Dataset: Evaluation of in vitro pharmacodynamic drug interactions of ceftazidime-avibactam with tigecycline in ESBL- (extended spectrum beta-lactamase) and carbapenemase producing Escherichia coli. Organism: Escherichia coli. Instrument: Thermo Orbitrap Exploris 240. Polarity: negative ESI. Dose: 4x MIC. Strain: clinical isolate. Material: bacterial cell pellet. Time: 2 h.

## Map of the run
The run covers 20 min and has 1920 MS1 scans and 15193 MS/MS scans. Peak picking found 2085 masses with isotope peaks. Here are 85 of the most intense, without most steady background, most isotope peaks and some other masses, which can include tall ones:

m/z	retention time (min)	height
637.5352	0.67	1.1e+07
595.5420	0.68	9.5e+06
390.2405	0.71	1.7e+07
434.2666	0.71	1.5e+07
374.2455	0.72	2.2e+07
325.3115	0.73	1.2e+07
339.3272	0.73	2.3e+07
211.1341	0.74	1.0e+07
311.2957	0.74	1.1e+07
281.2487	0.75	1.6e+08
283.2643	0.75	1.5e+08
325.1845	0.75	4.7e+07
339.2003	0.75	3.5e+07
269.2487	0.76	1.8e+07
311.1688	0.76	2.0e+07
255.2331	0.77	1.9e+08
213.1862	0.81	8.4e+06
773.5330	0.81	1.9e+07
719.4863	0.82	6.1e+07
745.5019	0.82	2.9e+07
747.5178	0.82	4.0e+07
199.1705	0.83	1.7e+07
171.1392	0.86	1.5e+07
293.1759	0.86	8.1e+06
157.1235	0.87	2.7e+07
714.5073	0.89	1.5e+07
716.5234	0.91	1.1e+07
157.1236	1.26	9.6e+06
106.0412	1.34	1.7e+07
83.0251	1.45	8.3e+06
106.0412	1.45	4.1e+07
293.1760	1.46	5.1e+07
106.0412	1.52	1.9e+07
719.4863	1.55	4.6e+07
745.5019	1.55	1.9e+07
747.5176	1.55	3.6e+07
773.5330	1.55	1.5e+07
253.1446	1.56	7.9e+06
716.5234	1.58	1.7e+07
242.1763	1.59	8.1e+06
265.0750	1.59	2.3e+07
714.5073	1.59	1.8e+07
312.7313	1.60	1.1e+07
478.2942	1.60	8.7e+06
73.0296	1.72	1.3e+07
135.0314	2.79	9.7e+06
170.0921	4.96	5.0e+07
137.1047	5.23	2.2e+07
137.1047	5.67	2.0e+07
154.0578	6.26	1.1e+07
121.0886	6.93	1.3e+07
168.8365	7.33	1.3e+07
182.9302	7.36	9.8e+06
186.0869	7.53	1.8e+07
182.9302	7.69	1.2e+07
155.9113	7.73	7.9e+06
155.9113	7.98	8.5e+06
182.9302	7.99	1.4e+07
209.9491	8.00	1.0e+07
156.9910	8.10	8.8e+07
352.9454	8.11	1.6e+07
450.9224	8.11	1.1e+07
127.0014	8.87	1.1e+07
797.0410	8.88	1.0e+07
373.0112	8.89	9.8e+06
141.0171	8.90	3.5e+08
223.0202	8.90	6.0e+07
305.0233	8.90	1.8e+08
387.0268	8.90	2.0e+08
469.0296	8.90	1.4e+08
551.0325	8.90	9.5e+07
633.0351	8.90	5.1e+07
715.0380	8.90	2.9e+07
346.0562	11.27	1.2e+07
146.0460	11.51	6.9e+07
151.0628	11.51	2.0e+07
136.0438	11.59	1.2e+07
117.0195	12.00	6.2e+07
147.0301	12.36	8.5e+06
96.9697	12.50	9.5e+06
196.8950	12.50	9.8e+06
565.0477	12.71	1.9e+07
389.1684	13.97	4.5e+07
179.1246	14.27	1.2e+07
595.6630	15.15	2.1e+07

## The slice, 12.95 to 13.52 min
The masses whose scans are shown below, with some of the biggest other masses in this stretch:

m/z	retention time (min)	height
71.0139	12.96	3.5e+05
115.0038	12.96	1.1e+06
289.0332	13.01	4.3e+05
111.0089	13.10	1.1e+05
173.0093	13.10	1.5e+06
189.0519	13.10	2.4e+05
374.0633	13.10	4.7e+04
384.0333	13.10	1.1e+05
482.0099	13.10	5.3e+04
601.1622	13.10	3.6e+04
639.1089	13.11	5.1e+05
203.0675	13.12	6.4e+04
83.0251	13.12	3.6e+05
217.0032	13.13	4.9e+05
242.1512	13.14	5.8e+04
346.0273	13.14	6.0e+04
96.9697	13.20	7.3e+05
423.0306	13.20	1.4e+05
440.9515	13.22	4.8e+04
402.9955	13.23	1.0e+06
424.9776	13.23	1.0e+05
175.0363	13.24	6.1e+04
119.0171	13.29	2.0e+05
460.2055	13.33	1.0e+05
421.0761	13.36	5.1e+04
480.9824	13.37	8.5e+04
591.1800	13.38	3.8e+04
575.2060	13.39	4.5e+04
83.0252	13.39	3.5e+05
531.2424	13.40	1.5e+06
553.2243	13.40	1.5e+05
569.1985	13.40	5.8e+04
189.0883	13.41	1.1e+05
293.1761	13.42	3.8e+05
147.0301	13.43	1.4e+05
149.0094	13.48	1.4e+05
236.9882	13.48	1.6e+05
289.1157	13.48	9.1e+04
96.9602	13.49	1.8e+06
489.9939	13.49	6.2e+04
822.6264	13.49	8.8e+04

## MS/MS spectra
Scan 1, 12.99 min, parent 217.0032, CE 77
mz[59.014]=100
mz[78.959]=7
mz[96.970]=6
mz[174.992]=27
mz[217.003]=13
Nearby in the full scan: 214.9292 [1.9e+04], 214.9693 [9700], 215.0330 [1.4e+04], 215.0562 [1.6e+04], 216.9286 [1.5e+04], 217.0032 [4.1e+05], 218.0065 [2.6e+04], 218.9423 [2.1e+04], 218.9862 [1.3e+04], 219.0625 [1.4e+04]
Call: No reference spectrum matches. Tentative formulas, best first: C4H11O6P2-, score 0.14. Mass differences fit C2H2O to 174.992.

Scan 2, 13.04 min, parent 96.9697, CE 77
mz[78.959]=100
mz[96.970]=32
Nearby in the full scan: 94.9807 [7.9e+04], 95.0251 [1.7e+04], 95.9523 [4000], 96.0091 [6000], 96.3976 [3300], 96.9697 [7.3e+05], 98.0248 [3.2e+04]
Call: Ion formula H2O4P-; adduct and structure open. Possibly formed in the source. (p = 0.96).
Fragment ions: 78.959 O3P- (loss of H2O); 96.970 H2O4P- precursor

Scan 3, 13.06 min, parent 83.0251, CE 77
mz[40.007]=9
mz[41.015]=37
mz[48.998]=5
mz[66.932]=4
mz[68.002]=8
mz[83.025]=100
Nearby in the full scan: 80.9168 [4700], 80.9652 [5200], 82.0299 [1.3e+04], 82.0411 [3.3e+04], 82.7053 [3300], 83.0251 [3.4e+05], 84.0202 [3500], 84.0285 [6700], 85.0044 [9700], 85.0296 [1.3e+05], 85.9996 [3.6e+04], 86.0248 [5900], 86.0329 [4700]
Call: C3H3N2O-; most likely C3H4N2O as [M-H]-. No structure assigned. (p = 0.98).
Fragment ions: 68.002 C2N2O-•; 83.025 C3H3N2O- precursor
Structure candidates for C3H4N2O [M-H]-, most likely first: N-cyanoacetamide, CC(=O)NC#N: 0.43; other: 0.57

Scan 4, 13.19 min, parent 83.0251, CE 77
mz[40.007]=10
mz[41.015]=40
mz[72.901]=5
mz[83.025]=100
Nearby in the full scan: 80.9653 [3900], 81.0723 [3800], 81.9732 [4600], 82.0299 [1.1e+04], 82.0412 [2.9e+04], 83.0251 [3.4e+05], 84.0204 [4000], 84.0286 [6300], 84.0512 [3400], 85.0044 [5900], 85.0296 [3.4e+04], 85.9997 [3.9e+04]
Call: Ion formula C3H3N2O-; adduct and structure open. (p = 1.00).
Structure candidates for C3H4N2O [M-H]-, most likely first: 1,3-Dihydroimidazol-2-one, O=c1[nH]cc[nH]1: 0.28; Cyanoacetamide, N#CCC(N)=O: 0.05; 4H-1,3-oxazol-5-imine, N=C1CN=CO1: 0.04; other: 0.63

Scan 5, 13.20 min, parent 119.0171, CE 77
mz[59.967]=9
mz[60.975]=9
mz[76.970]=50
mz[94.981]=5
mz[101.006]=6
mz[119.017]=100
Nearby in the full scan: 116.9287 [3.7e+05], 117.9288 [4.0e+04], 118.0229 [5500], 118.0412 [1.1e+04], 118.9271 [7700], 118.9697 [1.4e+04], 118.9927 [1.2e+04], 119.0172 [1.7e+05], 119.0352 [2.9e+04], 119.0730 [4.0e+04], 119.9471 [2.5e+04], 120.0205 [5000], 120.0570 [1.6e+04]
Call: Ion formula probably C4H7O2S-. (p = 0.51). Likely class: Sulfonyls.
Fragment ions: 60.975 CHOS- (loss of C3H6O); 76.970 CHO2S- (loss of C3H6); 101.006 C4H5OS- (loss of H2O); 119.017 C4H7O2S- precursor

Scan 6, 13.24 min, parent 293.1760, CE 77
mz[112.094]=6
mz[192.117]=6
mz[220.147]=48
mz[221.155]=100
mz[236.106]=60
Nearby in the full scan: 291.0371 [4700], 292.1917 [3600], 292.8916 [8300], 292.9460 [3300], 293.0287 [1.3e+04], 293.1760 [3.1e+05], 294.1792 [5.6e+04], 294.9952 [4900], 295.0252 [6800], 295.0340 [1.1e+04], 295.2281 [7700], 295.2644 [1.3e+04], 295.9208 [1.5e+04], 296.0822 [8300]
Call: C17H25O4-; most likely C17H26O4 as [M-H]-. No structure assigned. (p = 0.97).
Fragment ions: 220.147 C14H20O2-•; 221.155 C14H21O2- (loss of C3H4O2); 236.106 C13H16O4-•
Structure candidates for C17H26O4 [M-H]-, most likely first: CC(C)(C)C1=CC(O)(CCC(=O)O)C=C(C(C)(C)C)C1=O: 0.36; CCOC(=O)C1=CC(O)(C(C)(C)C)C(=O)C(C(C)(C)C)=C1: 0.04; (3,5-ditert-butyl-4-hydroxyphenyl) 3-hydroxypropanoate, CC(C)(C)c1cc(OC(=O)CCO)cc(C(C)(C)C)c1O: 0.04; other: 0.56

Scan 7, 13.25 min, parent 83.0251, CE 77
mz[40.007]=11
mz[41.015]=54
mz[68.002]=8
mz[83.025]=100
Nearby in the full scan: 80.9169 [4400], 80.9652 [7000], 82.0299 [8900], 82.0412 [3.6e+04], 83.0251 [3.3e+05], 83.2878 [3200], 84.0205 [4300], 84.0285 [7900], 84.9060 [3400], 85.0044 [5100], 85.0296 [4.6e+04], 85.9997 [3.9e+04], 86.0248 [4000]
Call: C3H3N2O-; most likely C3H4N2O as [M-H]-. No structure assigned. (p = 0.99).
Fragment ions: 68.002 C2N2O-•; 83.025 C3H3N2O- precursor
Structure candidates for C3H4N2O [M-H]-, most likely first: N-cyanoacetamide, CC(=O)NC#N: 0.43; other: 0.57

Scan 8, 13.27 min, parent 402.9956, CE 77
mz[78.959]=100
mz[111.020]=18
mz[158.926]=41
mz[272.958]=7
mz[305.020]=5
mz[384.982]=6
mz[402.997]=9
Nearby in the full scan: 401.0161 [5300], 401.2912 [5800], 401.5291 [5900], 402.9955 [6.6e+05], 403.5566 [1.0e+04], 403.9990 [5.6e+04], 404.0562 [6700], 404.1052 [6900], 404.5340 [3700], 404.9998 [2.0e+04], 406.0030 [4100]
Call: Neutral formula C9H14N2O12P2 ([M-H]-); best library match Uridine 5'-diphosphate, SMILES c1(=O)[nH]c(=O)ccn1C1OC(COP(=O)(O)OP(=O)(O)O)C(O)C1O. Belongs to Nucleosides, nucleotides, and analogues > Pyrimidine nucleotides.
Fragment ions: 78.959 O3P- metaphosphate; 111.020 C4H3N2O2- from *n1ccc(=O)[nH]c1=O; 272.958 C5H7O9P2- (loss of C4H6N2O3); 402.997 C9H13N2O12P2- precursor

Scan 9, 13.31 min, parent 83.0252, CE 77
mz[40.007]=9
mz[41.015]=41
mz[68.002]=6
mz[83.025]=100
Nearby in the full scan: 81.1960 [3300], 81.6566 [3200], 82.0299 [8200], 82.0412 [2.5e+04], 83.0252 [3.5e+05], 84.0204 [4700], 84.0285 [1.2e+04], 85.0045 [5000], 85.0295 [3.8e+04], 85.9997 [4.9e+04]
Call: C3H3N2O-; most likely C3H4N2O as [M-H]-. No structure assigned. (p = 0.99).
Fragment ions: 68.002 C2N2O-•; 83.025 C3H3N2O- precursor
Structure candidates for C3H4N2O [M-H]-, most likely first: N-cyanoacetamide, CC(=O)NC#N: 0.43; other: 0.57

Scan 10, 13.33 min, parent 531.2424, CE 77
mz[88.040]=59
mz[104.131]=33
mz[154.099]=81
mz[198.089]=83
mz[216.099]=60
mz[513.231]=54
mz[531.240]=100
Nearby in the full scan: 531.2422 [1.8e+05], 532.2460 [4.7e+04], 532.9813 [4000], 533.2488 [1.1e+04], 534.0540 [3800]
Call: C21H35N6O10-; most likely C21H36N6O10 as [M-H]-. No structure assigned. (p = 0.90). Likely class: Carboxylic acids and derivatives.
Fragment ions: 88.040 C3H6NO2-; 154.099 C7H12N3O-; 198.089 C8H12N3O3-; 216.099 C8H14N3O4-; 513.231 C21H33N6O9- (loss of H2O); 531.240 C21H35N6O10- precursor
Structure candidates for C21H36N6O10 [M-H]-, most likely first: CC(N)C(=O)NC(CCC(=O)NC(CCCC(N)C(=O)O)C(=O)NC(C)C(=O)NC(C)C(=O)O)C(=O)O: 0.18; other: 0.82

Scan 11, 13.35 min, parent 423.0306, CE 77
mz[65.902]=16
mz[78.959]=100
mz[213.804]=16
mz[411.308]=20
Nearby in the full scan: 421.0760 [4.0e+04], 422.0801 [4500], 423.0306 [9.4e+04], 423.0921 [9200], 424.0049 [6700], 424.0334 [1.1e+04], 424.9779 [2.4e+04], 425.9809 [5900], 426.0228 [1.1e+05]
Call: Best structure, with high confidence: Thiamine pyrophosphate, Cc1ncc(C[n+]2csc(CCOP(=O)([O-])OP(=O)(O)O)c2C)c(N)n1 (C12H18N4O7P2S, [M-H]-). (p = 0.96).
Fragment ions: 78.959 O3P- metaphosphate
Structure candidates for C12H18N4O7P2S [M-H]-, most likely first: Thiamine pyrophosphate, Cc1ncc(C[n+]2csc(CCOP(=O)([O-])OP(=O)(O)O)c2C)c(N)n1: 0.96; other: 0.04

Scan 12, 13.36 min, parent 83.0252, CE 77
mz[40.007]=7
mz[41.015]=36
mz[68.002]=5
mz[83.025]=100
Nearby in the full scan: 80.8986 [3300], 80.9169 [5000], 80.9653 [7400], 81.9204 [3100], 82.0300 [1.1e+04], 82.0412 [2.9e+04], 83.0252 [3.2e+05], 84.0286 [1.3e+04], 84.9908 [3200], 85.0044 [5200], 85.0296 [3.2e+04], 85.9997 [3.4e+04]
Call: C3H3N2O-; most likely C3H4N2O as [M-H]-. No structure assigned. (p = 0.99).
Fragment ions: 68.002 C2N2O-•; 83.025 C3H3N2O- precursor
Structure candidates for C3H4N2O [M-H]-, most likely first: N-cyanoacetamide, CC(=O)NC#N: 0.43; other: 0.57

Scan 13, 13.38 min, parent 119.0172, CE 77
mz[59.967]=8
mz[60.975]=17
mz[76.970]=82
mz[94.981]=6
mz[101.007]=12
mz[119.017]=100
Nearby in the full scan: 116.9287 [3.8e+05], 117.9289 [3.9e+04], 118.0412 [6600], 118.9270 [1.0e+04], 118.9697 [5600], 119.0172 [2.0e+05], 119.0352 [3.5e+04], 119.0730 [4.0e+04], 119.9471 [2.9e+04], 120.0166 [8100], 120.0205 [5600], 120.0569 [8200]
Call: Ion formula probably C4H7O2S-. (p = 0.51). Likely class: Sulfonyls.
Fragment ions: 60.975 CHOS- (loss of C3H6O); 76.970 CHO2S- (loss of C3H6); 101.007 C4H5OS- (loss of H2O); 119.017 C4H7O2S- precursor

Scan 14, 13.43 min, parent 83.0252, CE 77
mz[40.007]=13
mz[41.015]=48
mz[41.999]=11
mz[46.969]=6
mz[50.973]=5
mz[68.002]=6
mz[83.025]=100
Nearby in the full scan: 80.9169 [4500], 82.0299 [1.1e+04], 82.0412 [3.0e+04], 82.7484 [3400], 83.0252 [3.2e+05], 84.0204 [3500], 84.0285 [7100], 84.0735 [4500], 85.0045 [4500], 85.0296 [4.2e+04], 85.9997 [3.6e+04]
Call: C3H3N2O-; most likely C3H4N2O as [M-H]-. No structure assigned. (p = 0.96).
Fragment ions: 41.999 CNO- (loss of C2H3N); 68.002 C2N2O-•; 83.025 C3H3N2O- precursor
Structure candidates for C3H4N2O [M-H]-, most likely first: N-cyanoacetamide, CC(=O)NC#N: 0.43; other: 0.57

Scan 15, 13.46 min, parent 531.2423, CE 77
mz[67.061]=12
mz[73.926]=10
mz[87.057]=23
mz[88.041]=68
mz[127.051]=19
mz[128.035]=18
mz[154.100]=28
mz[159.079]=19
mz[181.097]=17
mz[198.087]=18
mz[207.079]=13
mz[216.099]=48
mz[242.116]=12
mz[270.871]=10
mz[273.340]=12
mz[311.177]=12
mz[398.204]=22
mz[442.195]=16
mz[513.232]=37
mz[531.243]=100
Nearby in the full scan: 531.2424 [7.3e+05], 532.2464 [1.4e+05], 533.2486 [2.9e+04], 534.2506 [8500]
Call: C21H35N6O10-; most likely C21H36N6O10 as [M-H]-. No structure assigned. (p = 0.92). Likely class: Carboxylic acids and derivatives.
Fragment ions: 87.057 C3H7N2O-; 88.041 C3H6NO2-; 127.051 C5H7N2O2-; 128.035 C5H6NO3-; 154.100 C7H12N3O-; 181.097 C7H11N5O-•; 198.087 C6H10N6O2-•; 216.099 C8H14N3O4-; 242.116 C10H16N3O4-; 311.177 C19H23N2O2-; 442.195 C18H28N5O8- (loss of C3H7NO2); 513.232 C21H33N6O9- (loss of H2O); 531.243 C21H35N6O10- precursor
Structure candidates for C21H36N6O10 [M-H]-, most likely first: CC(N)C(=O)NC(CCC(=O)NC(CCCC(N)C(=O)O)C(=O)NC(C)C(=O)NC(C)C(=O)O)C(=O)O: 0.18; other: 0.82

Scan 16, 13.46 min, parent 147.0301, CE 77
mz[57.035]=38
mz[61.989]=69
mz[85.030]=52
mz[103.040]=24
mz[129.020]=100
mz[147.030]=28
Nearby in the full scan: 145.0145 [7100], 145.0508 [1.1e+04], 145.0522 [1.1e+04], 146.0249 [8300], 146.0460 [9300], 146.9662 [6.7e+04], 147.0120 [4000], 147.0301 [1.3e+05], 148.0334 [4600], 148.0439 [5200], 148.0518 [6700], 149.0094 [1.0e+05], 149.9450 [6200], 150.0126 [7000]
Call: [M-H]- of 2-Hydroxyglutaric acid (C5H8O5); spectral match. O=C(O)CCC(O)C(=O)O Regioisomers cannot be ruled out by MS2. (Organic acids and derivatives / Hydroxy acids and derivatives).
Fragment ions: 57.035 C3H5O- (loss of C2H2O4); 85.030 C4H5O2- (loss of CH2O3); 103.040 C4H7O3- (loss of CO2); 129.020 C5H5O4- (loss of H2O); 147.030 C5H7O5- precursor

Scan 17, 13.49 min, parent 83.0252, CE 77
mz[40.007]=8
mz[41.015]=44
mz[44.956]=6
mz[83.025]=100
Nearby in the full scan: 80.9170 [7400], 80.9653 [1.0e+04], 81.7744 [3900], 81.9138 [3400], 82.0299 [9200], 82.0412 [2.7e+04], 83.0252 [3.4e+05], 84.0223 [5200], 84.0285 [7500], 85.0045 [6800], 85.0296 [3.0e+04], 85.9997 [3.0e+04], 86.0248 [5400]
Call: Ion formula C3H3N2O-; adduct and structure open. (p = 1.00).
Structure candidates for C3H4N2O [M-H]-, most likely first: 1,3-Dihydroimidazol-2-one, O=c1[nH]cc[nH]1: 0.28; Cyanoacetamide, N#CCC(N)=O: 0.05; 4H-1,3-oxazol-5-imine, N=C1CN=CO1: 0.04; other: 0.63

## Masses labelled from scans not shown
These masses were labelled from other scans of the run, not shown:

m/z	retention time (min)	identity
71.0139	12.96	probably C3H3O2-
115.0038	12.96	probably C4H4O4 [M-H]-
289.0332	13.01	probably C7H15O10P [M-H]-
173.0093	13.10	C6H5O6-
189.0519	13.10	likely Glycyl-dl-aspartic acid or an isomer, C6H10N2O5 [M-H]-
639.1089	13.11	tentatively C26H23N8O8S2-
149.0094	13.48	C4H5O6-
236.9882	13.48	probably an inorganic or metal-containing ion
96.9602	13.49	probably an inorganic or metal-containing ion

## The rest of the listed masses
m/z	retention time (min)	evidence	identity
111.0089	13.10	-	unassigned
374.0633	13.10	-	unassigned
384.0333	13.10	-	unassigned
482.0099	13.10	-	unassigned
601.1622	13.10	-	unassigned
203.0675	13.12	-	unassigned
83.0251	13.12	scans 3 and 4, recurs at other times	probably C3H4N2O [M-H]- (perhaps background, or a peak's tail)
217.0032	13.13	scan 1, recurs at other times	unassigned (perhaps background, or a peak's tail)
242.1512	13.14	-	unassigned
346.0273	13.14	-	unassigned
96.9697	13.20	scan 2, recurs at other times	probably H2O4P- (perhaps background, or a peak's tail)
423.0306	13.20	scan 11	Thiamine pyrophosphate, C12H18N4O7P2S [M-H]-
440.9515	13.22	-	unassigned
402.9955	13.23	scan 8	putatively Uridine 5'-diphosphate, C9H14N2O12P2 [M-H]-
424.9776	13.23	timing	probably [M+Na-2H]- of the molecule that gives 402.9955 (putatively Uridine 5'-diphosphate)
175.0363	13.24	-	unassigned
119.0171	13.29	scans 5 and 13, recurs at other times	tentatively C4H7O2S- (perhaps background, or a peak's tail)
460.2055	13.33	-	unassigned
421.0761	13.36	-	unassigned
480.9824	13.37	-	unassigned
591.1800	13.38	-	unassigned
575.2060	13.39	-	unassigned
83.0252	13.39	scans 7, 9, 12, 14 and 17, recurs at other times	probably C3H4N2O [M-H]- (perhaps background, or a peak's tail)
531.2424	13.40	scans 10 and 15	probably C21H36N6O10 [M-H]-
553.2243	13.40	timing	probably [M+Na-2H]- of the molecule that gives 531.2424 (C21H36N6O10)
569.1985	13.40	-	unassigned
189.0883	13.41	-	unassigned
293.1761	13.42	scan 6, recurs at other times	probably C17H26O4 [M-H]- (perhaps background, or a peak's tail)
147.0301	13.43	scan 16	putatively 2-Hydroxyglutaric acid, C5H8O5 [M-H]-
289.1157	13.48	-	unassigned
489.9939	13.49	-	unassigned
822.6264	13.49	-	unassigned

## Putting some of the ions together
- At 13.23 min, 2 masses probably come from one molecule, putatively Uridine 5'-diphosphate (C9H14N2O12P2): 402.9955 [M-H]- and 424.9776 [M+Na-2H]-.
- At 13.40 min, 2 masses probably come from one molecule, C21H36N6O10: 531.2424 [M-H]- and 553.2243 [M+Na-2H]-.